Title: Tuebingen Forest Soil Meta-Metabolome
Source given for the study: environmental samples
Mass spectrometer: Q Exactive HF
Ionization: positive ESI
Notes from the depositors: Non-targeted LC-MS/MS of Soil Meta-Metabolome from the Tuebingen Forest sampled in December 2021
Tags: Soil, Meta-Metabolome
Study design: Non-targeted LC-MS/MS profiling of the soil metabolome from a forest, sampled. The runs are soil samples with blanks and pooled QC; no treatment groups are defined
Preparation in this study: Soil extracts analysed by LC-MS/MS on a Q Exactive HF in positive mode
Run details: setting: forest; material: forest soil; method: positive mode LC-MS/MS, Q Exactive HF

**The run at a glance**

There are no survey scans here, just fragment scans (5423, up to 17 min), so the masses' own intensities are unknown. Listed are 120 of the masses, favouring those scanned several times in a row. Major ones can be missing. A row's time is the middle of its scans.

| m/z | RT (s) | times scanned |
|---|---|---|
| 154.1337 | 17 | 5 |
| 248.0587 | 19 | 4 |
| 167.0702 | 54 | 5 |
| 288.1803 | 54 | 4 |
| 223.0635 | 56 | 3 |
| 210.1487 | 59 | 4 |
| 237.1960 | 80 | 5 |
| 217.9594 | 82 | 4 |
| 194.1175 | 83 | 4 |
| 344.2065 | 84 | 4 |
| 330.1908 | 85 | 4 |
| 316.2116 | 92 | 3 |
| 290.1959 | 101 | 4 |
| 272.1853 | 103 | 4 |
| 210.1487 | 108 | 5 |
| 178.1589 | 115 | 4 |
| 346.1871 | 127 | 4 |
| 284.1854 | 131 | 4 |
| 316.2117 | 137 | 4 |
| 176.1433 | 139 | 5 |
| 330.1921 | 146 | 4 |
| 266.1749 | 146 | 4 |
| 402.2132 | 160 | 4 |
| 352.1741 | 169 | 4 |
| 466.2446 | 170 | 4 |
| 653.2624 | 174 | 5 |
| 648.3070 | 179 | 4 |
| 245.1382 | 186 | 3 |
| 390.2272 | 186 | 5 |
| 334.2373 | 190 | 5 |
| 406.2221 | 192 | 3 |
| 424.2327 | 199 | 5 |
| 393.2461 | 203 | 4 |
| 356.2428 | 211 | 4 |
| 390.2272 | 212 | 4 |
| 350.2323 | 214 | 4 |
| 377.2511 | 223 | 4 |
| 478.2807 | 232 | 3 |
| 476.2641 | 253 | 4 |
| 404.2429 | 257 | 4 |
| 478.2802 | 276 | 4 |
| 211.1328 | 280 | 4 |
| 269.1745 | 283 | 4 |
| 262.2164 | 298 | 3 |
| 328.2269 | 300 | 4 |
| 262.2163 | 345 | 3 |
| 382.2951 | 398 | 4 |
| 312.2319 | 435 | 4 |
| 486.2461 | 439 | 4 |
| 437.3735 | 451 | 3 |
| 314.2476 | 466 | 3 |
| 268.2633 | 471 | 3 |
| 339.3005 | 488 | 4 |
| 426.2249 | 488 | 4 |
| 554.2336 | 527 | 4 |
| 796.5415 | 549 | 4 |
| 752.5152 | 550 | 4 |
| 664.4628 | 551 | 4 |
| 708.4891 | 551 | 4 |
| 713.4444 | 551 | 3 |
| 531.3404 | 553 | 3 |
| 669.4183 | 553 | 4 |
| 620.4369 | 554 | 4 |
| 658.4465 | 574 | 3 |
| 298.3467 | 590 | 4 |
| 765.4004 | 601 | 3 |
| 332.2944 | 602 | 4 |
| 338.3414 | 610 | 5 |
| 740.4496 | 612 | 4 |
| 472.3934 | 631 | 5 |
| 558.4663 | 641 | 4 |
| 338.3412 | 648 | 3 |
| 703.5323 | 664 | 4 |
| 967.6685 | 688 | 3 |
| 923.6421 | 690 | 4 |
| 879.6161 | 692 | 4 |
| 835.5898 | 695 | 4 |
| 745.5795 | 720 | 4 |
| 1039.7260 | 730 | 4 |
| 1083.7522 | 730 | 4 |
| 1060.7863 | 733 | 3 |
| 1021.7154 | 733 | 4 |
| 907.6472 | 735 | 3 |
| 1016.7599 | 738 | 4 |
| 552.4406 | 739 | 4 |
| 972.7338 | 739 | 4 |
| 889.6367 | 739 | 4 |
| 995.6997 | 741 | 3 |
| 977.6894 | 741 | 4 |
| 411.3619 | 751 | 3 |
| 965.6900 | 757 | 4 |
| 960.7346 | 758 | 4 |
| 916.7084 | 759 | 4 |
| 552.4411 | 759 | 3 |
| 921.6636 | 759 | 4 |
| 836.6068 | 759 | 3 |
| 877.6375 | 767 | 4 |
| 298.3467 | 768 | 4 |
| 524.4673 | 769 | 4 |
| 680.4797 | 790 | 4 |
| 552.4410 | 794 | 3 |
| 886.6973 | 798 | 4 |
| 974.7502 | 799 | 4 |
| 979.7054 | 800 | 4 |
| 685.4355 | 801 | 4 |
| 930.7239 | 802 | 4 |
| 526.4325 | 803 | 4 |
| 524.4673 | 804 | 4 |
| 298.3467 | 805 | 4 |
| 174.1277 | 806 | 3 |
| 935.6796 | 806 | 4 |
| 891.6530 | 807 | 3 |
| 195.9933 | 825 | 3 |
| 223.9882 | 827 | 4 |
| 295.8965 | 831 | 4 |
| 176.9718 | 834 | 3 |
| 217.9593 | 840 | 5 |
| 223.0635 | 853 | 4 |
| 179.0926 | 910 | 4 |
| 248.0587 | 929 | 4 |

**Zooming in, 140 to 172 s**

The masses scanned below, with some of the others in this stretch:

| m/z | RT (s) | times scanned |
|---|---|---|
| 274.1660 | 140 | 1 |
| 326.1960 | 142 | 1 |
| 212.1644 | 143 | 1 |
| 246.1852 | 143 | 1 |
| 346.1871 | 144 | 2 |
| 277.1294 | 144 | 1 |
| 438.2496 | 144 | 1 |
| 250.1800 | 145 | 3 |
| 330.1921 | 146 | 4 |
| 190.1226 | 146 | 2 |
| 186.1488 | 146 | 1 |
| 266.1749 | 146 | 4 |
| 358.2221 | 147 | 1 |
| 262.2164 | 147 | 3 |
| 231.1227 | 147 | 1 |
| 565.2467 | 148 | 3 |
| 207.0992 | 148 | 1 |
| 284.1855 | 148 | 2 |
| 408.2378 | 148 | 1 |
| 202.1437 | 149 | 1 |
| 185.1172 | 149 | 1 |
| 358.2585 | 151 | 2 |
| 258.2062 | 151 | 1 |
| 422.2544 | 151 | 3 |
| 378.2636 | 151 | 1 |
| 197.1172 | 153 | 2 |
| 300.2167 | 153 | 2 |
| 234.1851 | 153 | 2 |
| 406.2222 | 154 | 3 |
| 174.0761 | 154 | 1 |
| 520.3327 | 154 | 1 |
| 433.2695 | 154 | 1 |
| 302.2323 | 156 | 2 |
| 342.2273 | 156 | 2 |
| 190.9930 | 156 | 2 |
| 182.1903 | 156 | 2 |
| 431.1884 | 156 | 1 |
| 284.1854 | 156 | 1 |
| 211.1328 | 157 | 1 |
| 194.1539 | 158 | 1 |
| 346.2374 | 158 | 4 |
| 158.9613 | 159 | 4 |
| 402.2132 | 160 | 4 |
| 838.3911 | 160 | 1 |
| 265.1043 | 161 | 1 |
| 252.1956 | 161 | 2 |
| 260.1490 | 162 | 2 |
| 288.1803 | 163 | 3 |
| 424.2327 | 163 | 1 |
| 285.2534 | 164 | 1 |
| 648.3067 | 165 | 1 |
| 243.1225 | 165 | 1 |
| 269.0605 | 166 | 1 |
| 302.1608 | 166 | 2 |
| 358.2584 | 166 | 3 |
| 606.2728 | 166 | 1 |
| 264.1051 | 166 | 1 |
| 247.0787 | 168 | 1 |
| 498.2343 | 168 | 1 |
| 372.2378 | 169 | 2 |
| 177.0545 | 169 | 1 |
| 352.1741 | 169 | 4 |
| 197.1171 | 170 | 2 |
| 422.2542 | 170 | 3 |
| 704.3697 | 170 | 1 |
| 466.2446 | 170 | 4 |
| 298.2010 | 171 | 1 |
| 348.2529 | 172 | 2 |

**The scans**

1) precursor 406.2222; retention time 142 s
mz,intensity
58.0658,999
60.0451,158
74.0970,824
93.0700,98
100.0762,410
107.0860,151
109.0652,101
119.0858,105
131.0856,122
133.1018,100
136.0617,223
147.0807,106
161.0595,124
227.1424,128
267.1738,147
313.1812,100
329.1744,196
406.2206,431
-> Tentative composition C22H32NO6+. (p = 0.61).
Peaks:
406.2206 precursor
329.1744 C20H25O4+ loss of C2H7NO2
313.1812 C20H25O3+ loss of C2H7NO3
267.1738 C19H23O+ loss of C3H9NO5
227.1424 C16H19O+ loss of C6H13NO5
161.0595 C10H9O2+
147.0807 C10H11O+
119.0858 C9H11+
109.0652 C7H9O+
107.0860 C8H11+
100.0762 C5H10NO+
93.0700 C7H9+
74.0970 C4H12N+
60.0451 C2H6NO+
58.0658 C3H8N+

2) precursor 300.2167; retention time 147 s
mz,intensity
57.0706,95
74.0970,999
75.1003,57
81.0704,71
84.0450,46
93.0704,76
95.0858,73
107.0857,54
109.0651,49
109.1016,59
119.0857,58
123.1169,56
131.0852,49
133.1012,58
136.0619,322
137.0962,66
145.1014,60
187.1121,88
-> Ion formula C16H30NO4+; adduct and structure open. (p = 0.99).
Peaks:
187.1121 C13H15O+
137.0962 C9H13O+ loss of C7H17NO3
119.0857 C9H11+
109.1016 C8H13+ loss of C8H17NO4
109.0651 C7H9O+ loss of C9H21NO3
107.0857 C8H11+ loss of C8H19NO4
95.0858 C7H11+
93.0704 C7H9+
81.0704 C6H9+
57.0706 C4H9+

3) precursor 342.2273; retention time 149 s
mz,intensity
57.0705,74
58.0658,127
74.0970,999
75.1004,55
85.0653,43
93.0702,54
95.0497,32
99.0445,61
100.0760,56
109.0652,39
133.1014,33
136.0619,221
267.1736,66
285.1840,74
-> Tentative composition C18H32NO5+. (p = 0.79).
Peaks:
99.0445 C5H7O2+
93.0702 C7H9+
85.0653 C5H9O+
57.0705 C4H9+

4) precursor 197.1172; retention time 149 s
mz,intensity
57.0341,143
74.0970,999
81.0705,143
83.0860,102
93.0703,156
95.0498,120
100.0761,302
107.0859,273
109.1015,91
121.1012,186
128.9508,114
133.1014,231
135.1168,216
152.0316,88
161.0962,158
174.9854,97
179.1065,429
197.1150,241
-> Ion formula C11H17O3+; adduct and structure open. (p = 1.00).
Peaks:
179.1065 C11H15O2+ loss of H2O
161.0962 C11H13O+ loss of 2 H2O
109.1015 C8H13+ loss of C3H4O3
107.0859 C8H11+ loss of C3H6O3
95.0498 C6H7O+ loss of C5H10O2
93.0703 C7H9+ loss of C4H8O3
83.0860 C6H11+ loss of C5H6O3
81.0705 C6H9+ loss of C5H8O3
57.0341 C3H5O+ loss of C8H12O2

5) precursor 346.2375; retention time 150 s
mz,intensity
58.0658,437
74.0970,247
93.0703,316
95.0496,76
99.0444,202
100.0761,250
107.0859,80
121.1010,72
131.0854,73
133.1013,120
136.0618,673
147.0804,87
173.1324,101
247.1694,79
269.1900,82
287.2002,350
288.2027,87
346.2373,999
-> Tentative composition C21H32NO3+. (p = 0.61).
Possible structures for C21H31NO3 [M+H]+ (probability):
Samandaridine, CC12CCC3C(CCC4CC5NCC(O5)C43C)C1CC1OC(=O)CC12, p=0.14
CC(=O)OC1CC2C3CCC4C=C(O)C=CC4(C)C3CCC2(C)C1N, p=0.06
CC(=O)OC1=C(N)C2(C)CCC3C(CCC4CC(O)C=CC43C)C2C1, p=0.06
not listed, p=0.74
Peaks:
346.2373 precursor
287.2002 C19H27O2+ loss of C2H5NO
269.1900 C19H25O+ loss of C2H7NO2
247.1694 C16H23O2+ loss of C5H9NO
147.0804 C10H11O+ loss of C11H21NO2
107.0859 C8H11+
100.0761 C5H10NO+
99.0444 C5H7O2+
95.0496 C6H7O+
93.0703 C7H9+
74.0970 C4H12N+
58.0658 C3H8N+

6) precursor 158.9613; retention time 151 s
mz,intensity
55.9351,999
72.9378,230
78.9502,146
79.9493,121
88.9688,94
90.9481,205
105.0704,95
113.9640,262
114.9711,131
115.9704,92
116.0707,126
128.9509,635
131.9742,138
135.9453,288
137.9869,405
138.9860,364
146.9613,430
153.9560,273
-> Likely salt cluster ion. (p = 0.80)

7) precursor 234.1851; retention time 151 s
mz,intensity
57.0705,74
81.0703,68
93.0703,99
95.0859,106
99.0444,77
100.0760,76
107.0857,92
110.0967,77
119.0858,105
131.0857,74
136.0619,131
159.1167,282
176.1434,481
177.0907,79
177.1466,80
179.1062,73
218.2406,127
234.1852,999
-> Ion formula C15H24NO+; adduct and structure open. (p = 0.99).
Peaks:
234.1852 precursor
176.1434 C12H18N+ loss of C3H6O
119.0858 C9H11+ loss of C6H13NO
110.0967 C7H12N+ loss of C8H12O
107.0857 C8H11+ loss of C7H13NO
100.0760 C5H10NO+ loss of C10H14
95.0859 C7H11+ loss of C8H13NO
93.0703 C7H9+ loss of C8H15NO
81.0703 C6H9+ loss of C9H15NO
57.0705 C4H9+ loss of C11H15NO

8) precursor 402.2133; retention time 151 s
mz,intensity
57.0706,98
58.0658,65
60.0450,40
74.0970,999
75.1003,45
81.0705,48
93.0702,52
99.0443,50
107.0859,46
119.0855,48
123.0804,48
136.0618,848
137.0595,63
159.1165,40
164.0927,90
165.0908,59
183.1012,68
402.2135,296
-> Small ions: 93.0702 C7H9+. Formula: undetermined. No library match.

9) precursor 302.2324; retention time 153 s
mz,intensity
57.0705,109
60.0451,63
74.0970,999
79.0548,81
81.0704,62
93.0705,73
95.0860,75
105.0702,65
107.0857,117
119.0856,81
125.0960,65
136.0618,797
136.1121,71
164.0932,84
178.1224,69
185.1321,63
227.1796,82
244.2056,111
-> Tentative composition C16H32NO4+. (p = 0.88).
Peaks:
185.1321 C14H17+
125.0960 C8H13O+ loss of C8H19NO3
119.0856 C9H11+
107.0857 C8H11+
105.0702 C8H9+
95.0860 C7H11+
93.0705 C7H9+
81.0704 C6H9+
79.0548 C6H7+
57.0705 C4H9+

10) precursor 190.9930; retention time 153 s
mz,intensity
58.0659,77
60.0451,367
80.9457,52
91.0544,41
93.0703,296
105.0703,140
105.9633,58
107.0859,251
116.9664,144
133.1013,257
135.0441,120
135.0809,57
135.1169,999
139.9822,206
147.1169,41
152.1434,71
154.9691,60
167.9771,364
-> Likely inorganic or metal-containing ion. A better scan would help confirm this. (p = 0.78)

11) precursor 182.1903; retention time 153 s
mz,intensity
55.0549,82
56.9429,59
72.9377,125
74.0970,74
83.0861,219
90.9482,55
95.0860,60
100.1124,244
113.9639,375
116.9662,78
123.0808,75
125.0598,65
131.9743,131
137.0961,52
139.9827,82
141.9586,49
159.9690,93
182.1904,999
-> Ion formula C12H24N+; adduct and structure open.

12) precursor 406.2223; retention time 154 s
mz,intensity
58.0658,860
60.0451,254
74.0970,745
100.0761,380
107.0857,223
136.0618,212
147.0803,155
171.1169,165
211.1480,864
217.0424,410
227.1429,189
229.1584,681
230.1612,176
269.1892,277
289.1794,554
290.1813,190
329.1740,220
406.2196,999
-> Small ions: 147.0803 C10H11O+, 107.0857 C8H11+, 100.0761 C5H10NO+, 74.0970 C4H12N+. Formula: undetermined. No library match.

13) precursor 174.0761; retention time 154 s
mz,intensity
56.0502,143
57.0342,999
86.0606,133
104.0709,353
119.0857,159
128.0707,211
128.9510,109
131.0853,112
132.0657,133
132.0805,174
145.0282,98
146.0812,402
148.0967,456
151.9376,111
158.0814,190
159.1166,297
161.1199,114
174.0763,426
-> Ion formula C7H12NO4+; adduct and structure open. (p = 0.98).
Peaks:
174.0763 precursor
146.0812 C6H12NO3+ loss of CO
132.0657 C5H10NO3+ loss of C2H2O
128.0707 C6H10NO2+ loss of CH2O2
104.0709 C4H10NO2+ loss of C3H2O2
86.0606 C4H8NO+ loss of C3H4O3
57.0342 C3H5O+ loss of C4H7NO3
56.0502 C3H6N+ loss of C4H6O4

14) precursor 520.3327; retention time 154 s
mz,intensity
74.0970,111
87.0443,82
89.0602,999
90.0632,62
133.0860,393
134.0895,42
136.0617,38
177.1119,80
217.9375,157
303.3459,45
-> Ion formula C22H50NO12+; adduct and structure open. (p = 0.98).
Peaks:
177.1119 C8H17O4+
89.0602 C4H9O2+
87.0443 C4H7O2+

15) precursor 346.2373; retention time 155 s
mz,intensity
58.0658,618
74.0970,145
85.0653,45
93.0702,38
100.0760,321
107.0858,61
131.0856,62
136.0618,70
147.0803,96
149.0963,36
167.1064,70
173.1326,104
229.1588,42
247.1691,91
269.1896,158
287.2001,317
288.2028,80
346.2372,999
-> Ion formula C21H32NO3+; adduct and structure open. (p = 0.99).
Peaks:
346.2372 precursor
287.2001 C19H27O2+ loss of C2H5NO
269.1896 C19H25O+ loss of C2H7NO2
247.1691 C16H23O2+ loss of C5H9NO
229.1588 C16H21O+ loss of C5H11NO2
167.1064 C10H15O2+ loss of C11H17NO
149.0963 C10H13O+ loss of C11H19NO2
147.0803 C10H11O+ loss of C11H21NO2
107.0858 C8H11+
100.0760 C5H10NO+
93.0702 C7H9+
85.0653 C5H9O+
74.0970 C4H12N+
58.0658 C3H8N+

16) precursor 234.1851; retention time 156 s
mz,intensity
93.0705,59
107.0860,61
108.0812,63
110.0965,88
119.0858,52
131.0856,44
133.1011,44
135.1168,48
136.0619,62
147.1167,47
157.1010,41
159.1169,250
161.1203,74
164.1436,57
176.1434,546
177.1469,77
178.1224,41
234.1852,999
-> Ion formula C15H24NO+; adduct and structure open. (p = 0.99).
Peaks:
234.1852 precursor
178.1224 C11H16NO+ loss of C4H8
176.1434 C12H18N+ loss of C3H6O
164.1436 C11H18N+ loss of C4H6O
119.0858 C9H11+ loss of C6H13NO
110.0965 C7H12N+ loss of C8H12O
108.0812 C7H10N+ loss of C8H14O
107.0860 C8H11+ loss of C7H13NO
93.0705 C7H9+ loss of C8H15NO

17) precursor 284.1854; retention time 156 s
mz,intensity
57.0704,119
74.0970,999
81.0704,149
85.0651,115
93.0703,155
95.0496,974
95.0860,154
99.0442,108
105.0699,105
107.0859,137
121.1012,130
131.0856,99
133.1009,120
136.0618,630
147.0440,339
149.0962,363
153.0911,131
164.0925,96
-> Ion formula C15H26NO4+; adduct and structure open. (p = 1.00).
Peaks:
164.0925 C6H14NO4+ loss of C9H12
153.0911 C9H13O2+ loss of C6H13NO2
149.0962 C10H13O+ loss of C5H13NO3
147.0440 C9H7O2+
107.0859 C8H11+ loss of C7H15NO4
105.0699 C8H9+ loss of C7H17NO4
99.0442 C5H7O2+ loss of C10H19NO2
95.0860 C7H11+ loss of C8H15NO4
95.0496 C6H7O+ loss of C9H19NO3
93.0703 C7H9+ loss of C8H17NO4
85.0651 C5H9O+ loss of C10H17NO3
81.0704 C6H9+
57.0704 C4H9+

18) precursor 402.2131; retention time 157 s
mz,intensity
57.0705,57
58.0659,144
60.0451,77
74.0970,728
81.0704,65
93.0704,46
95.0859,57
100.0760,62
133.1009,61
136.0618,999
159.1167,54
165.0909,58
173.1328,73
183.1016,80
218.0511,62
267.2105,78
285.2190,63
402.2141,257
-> Small ions: 100.0760 C5H10NO+, 95.0859 C7H11+, 81.0704 C6H9+. Formula: undetermined. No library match.

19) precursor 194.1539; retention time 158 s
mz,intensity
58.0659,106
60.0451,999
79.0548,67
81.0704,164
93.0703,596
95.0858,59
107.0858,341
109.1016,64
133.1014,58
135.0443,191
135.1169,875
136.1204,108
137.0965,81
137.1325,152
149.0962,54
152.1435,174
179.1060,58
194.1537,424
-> Ion formula C12H20NO+; adduct and structure open. (p = 0.99).
Peaks:
194.1537 precursor
152.1435 C10H18N+ loss of C2H2O
149.0962 C10H13O+ loss of C2H7N
137.1325 C10H17+ loss of C2H3NO
137.0965 C9H13O+ loss of C3H7N
109.1016 C8H13+ loss of C4H7NO
107.0858 C8H11+ loss of C4H9NO
95.0858 C7H11+ loss of C5H9NO
93.0703 C7H9+ loss of C5H11NO
81.0704 C6H9+ loss of C6H11NO
79.0548 C6H7+ loss of C6H13NO
60.0451 C2H6NO+ loss of C10H14
58.0659 C3H8N+ loss of C9H12O

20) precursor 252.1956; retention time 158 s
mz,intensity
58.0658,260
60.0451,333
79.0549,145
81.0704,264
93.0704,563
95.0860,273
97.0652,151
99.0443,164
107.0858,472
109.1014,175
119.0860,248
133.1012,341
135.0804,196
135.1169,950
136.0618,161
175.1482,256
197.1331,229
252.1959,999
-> Ion formula C15H26NO2+; adduct and structure open. (p = 0.93).
Peaks:
252.1959 precursor
175.1482 C13H19+ loss of C2H7NO2
135.0804 C9H11O+ loss of C6H15NO
119.0860 C9H11+ loss of C6H15NO2
109.1014 C8H13+ loss of C7H13NO2
107.0858 C8H11+ loss of C7H15NO2
99.0443 C5H7O2+ loss of C10H19N
97.0652 C6H9O+ loss of C9H17NO
95.0860 C7H11+ loss of C8H15NO2
93.0704 C7H9+ loss of C8H17NO2
81.0704 C6H9+ loss of C9H17NO2
79.0549 C6H7+ loss of C9H19NO2

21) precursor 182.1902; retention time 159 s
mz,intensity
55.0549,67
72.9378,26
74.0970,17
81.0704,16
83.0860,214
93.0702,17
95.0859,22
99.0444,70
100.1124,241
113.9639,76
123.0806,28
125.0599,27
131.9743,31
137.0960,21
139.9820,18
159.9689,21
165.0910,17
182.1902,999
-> Ion formula C12H24N+; adduct and structure open. (p = 1.00).
Peaks:
182.1902 precursor
100.1124 C6H14N+ loss of C6H10
95.0859 C7H11+ loss of C5H13N
93.0702 C7H9+
83.0860 C6H11+ loss of C6H13N
81.0704 C6H9+ loss of C6H15N
74.0970 C4H12N+ loss of C8H12
55.0549 C4H7+ loss of C8H17N

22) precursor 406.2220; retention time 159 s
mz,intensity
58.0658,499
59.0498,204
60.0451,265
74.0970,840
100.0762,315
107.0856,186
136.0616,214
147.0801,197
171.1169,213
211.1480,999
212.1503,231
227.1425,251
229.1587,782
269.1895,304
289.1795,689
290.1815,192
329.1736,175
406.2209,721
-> Tentative composition C22H32NO6+. A better scan would help confirm this. (p = 0.83).
Peaks:
406.2209 precursor
289.1795 C18H25O3+ loss of C4H7NO3
269.1895 C19H25O+ loss of C3H7NO5
229.1587 C16H21O+ loss of C6H11NO5
227.1425 C16H19O+ loss of C6H13NO5
211.1480 C16H19+ loss of C6H13NO6
147.0801 C10H11O+
107.0856 C8H11+
100.0762 C5H10NO+
74.0970 C4H12N+
60.0451 C2H6NO+
59.0498 C3H7O+
58.0658 C3H8N+

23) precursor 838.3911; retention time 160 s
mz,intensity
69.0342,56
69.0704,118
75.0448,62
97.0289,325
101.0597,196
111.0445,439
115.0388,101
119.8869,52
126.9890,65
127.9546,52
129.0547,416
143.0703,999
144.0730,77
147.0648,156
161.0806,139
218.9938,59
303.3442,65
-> Small ions: 143.0703 C7H11O3+, 129.0547 C6H9O3+, 115.0388 C5H7O3+, 111.0445 C6H7O2+, 101.0597 C5H9O2+, 97.0289 C5H5O2+, 69.0704 C5H9+. Formula: undetermined. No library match.

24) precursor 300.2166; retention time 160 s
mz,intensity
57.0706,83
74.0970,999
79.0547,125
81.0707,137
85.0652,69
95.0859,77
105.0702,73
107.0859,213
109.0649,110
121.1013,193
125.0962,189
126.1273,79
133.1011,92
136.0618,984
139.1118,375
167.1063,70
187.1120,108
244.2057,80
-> Tentative composition C16H30NO4+. (p = 0.89).
Peaks:
187.1120 C13H15O+
167.1063 C10H15O2+ loss of C6H15NO2
139.1118 C9H15O+ loss of C7H15NO3
126.1273 C8H16N+ loss of C8H14O4
125.0962 C8H13O+ loss of C8H17NO3
109.0649 C7H9O+ loss of C9H21NO3
107.0859 C8H11+ loss of C8H19NO4
105.0702 C8H9+
95.0859 C7H11+
85.0652 C5H9O+
81.0707 C6H9+
79.0547 C6H7+
74.0970 C4H12N+
57.0706 C4H9+

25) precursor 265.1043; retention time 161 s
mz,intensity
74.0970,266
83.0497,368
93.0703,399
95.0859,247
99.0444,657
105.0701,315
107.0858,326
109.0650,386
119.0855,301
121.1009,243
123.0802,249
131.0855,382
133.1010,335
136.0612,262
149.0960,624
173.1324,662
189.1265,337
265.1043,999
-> C12H18NaO5+; most likely C12H18O5 as [M+Na]+. No structure assigned. This ion alone may not settle the call. (p = 0.80).
Peaks:
265.1043 precursor
149.0960 C10H13O+ loss of C2H5NaO4
123.0802 C8H11O+ loss of C4H7NaO4
119.0855 C9H11+ loss of C3H7NaO5
109.0650 C7H9O+ loss of C5H9NaO4
107.0858 C8H11+ loss of C4H7NaO5
105.0701 C8H9+ loss of C4H9NaO5
99.0444 C5H7O2+ loss of C7H11NaO3
95.0859 C7H11+ loss of C5H7NaO5
93.0703 C7H9+ loss of C5H9NaO5
83.0497 C5H7O+ loss of C7H11NaO4

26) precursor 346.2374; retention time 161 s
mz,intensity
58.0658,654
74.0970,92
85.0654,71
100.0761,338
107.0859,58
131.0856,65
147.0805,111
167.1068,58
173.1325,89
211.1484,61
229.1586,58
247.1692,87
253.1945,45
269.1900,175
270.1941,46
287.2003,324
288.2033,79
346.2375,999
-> Ion formula C21H32NO3+; adduct and structure open. (p = 0.99).
Peaks:
346.2375 precursor
287.2003 C19H27O2+ loss of C2H5NO
269.1900 C19H25O+ loss of C2H7NO2
253.1945 C19H25+ loss of C2H7NO3
247.1692 C16H23O2+ loss of C5H9NO
229.1586 C16H21O+ loss of C5H11NO2
211.1484 C16H19+ loss of C5H13NO3
167.1068 C10H15O2+ loss of C11H17NO
147.0805 C10H11O+ loss of C11H21NO2
107.0859 C8H11+
100.0761 C5H10NO+
85.0654 C5H9O+
74.0970 C4H12N+
58.0658 C3H8N+

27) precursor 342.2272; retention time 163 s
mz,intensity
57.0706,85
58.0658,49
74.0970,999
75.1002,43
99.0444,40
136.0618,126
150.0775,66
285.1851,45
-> Tentative composition C18H32NO5+. (p = 0.79).
Peaks:
99.0444 C5H7O2+
57.0706 C4H9+

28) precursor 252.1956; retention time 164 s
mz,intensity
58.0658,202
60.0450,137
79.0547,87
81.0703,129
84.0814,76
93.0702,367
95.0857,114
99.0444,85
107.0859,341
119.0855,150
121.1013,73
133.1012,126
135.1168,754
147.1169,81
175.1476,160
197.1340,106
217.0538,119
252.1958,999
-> Ion formula C15H26NO2+; adduct and structure open. (p = 0.97).
Peaks:
252.1958 precursor
175.1476 C13H19+ loss of C2H7NO2
119.0855 C9H11+ loss of C6H15NO2
107.0859 C8H11+ loss of C7H15NO2
99.0444 C5H7O2+ loss of C10H19N
95.0857 C7H11+ loss of C8H15NO2
93.0702 C7H9+ loss of C8H17NO2
84.0814 C5H10N+ loss of C10H16O2
81.0703 C6H9+ loss of C9H17NO2
79.0547 C6H7+ loss of C9H19NO2
60.0450 C2H6NO+ loss of C13H20O
58.0658 C3H8N+ loss of C12H18O2

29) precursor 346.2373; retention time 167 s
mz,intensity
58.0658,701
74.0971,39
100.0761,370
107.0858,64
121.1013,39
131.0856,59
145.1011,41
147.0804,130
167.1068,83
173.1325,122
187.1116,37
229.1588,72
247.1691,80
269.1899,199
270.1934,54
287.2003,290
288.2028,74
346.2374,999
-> Ion formula C21H32NO3+; adduct and structure open. (p = 0.99).
Peaks:
346.2374 precursor
287.2003 C19H27O2+ loss of C2H5NO
269.1899 C19H25O+ loss of C2H7NO2
247.1691 C16H23O2+ loss of C5H9NO
229.1588 C16H21O+ loss of C5H11NO2
187.1116 C13H15O+ loss of C8H17NO2
167.1068 C10H15O2+ loss of C11H17NO
147.0804 C10H11O+ loss of C11H21NO2
107.0858 C8H11+
100.0761 C5H10NO+
74.0971 C4H12N+
58.0658 C3H8N+

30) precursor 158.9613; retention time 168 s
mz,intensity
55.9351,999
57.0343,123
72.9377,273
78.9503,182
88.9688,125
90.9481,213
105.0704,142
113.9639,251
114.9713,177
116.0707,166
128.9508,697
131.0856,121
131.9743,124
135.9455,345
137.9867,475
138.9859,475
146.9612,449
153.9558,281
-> Likely salt cluster ion. (p = 0.80)

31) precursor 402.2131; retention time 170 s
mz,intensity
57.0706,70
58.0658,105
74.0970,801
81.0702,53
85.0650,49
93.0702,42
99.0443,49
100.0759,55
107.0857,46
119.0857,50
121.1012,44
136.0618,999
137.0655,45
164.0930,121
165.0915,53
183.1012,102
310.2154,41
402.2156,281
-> Small ions: 165.0915 C10H13O2+, 164.0930 C7H10N5+, 119.0857 C9H11+, 100.0759 C5H10NO+, 81.0702 C6H9+. Formula: undetermined. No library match.

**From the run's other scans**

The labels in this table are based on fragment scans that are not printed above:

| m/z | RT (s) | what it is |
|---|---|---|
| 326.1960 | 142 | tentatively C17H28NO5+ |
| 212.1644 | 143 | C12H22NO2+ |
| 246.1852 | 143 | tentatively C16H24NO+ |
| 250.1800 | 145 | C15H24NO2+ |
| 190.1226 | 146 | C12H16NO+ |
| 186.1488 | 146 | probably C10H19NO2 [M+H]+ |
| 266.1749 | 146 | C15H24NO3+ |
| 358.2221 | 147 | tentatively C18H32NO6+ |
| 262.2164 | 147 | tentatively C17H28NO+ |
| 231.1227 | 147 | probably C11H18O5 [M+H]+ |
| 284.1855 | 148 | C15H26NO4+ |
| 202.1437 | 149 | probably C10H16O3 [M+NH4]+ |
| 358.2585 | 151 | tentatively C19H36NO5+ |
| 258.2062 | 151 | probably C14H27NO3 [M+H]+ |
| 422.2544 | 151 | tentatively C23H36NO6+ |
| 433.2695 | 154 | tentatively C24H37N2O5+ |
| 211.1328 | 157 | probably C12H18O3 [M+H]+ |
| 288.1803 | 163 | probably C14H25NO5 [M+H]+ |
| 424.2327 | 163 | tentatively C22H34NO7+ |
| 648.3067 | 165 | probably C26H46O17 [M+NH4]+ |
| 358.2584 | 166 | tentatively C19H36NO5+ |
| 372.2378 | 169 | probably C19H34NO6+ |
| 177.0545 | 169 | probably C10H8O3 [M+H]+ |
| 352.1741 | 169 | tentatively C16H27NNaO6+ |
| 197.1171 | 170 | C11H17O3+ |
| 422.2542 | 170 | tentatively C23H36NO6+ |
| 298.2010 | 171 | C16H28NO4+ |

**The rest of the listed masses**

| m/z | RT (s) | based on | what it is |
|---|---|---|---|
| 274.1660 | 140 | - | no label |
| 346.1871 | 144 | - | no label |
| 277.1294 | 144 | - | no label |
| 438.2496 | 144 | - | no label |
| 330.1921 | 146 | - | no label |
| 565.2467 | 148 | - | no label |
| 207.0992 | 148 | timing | probably [M+Na]+ of the molecule that gives 202.1437 (C10H16O3) |
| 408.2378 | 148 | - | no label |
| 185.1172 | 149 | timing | probably [M+H]+ of the molecule that gives 202.1437 (C10H16O3) |
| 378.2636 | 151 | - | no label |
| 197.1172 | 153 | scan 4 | C11H17O3+ |
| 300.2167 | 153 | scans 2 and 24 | C16H30NO4+ |
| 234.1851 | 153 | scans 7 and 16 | C15H24NO+ |
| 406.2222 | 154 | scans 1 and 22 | tentatively C22H32NO6+ |
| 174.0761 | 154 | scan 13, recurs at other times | C7H12NO4+ (perhaps background, or a peak's tail) |
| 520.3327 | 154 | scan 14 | C22H50NO12+ |
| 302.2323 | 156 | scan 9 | tentatively C16H32NO4+ |
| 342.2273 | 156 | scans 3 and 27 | tentatively C18H32NO5+ |
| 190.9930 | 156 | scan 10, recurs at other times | probably an inorganic or metal-containing ion (perhaps background, or a peak's tail) |
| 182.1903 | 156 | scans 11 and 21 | probably C12H24N+ |
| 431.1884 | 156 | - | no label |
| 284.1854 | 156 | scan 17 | C15H26NO4+ |
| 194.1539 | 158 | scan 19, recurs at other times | C12H20NO+ (perhaps background, or a peak's tail) |
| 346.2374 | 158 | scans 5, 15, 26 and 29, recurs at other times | tentatively C21H32NO3+ (perhaps background, or a peak's tail) |
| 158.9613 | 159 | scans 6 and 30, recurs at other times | probably a salt cluster ion (perhaps background, or a peak's tail) |
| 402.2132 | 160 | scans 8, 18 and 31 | no label |
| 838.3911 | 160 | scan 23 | no label |
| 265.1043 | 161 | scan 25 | probably C12H18O5 [M+Na]+ |
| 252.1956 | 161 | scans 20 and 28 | C15H26NO2+ |
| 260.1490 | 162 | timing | probably [M+NH4]+ of the molecule that gives 265.1043 (C12H18O5) |
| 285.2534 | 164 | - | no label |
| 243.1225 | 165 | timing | probably [M+H]+ of the molecule that gives 265.1043 (C12H18O5) |
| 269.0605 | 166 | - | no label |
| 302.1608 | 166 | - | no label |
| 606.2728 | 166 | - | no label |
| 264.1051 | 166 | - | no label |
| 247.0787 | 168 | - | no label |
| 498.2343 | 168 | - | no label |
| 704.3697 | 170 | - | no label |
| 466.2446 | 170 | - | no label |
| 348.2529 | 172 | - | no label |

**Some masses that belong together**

- At 149 s, 3 masses probably come from one molecule, C10H16O3: 202.1437 [M+NH4]+, 185.1172 [M+H]+ and 207.0992 [M+Na]+.
- At 161 s, 3 masses probably come from one molecule, C12H18O5: 265.1043 [M+Na]+, 243.1225 [M+H]+ and 260.1490 [M+NH4]+.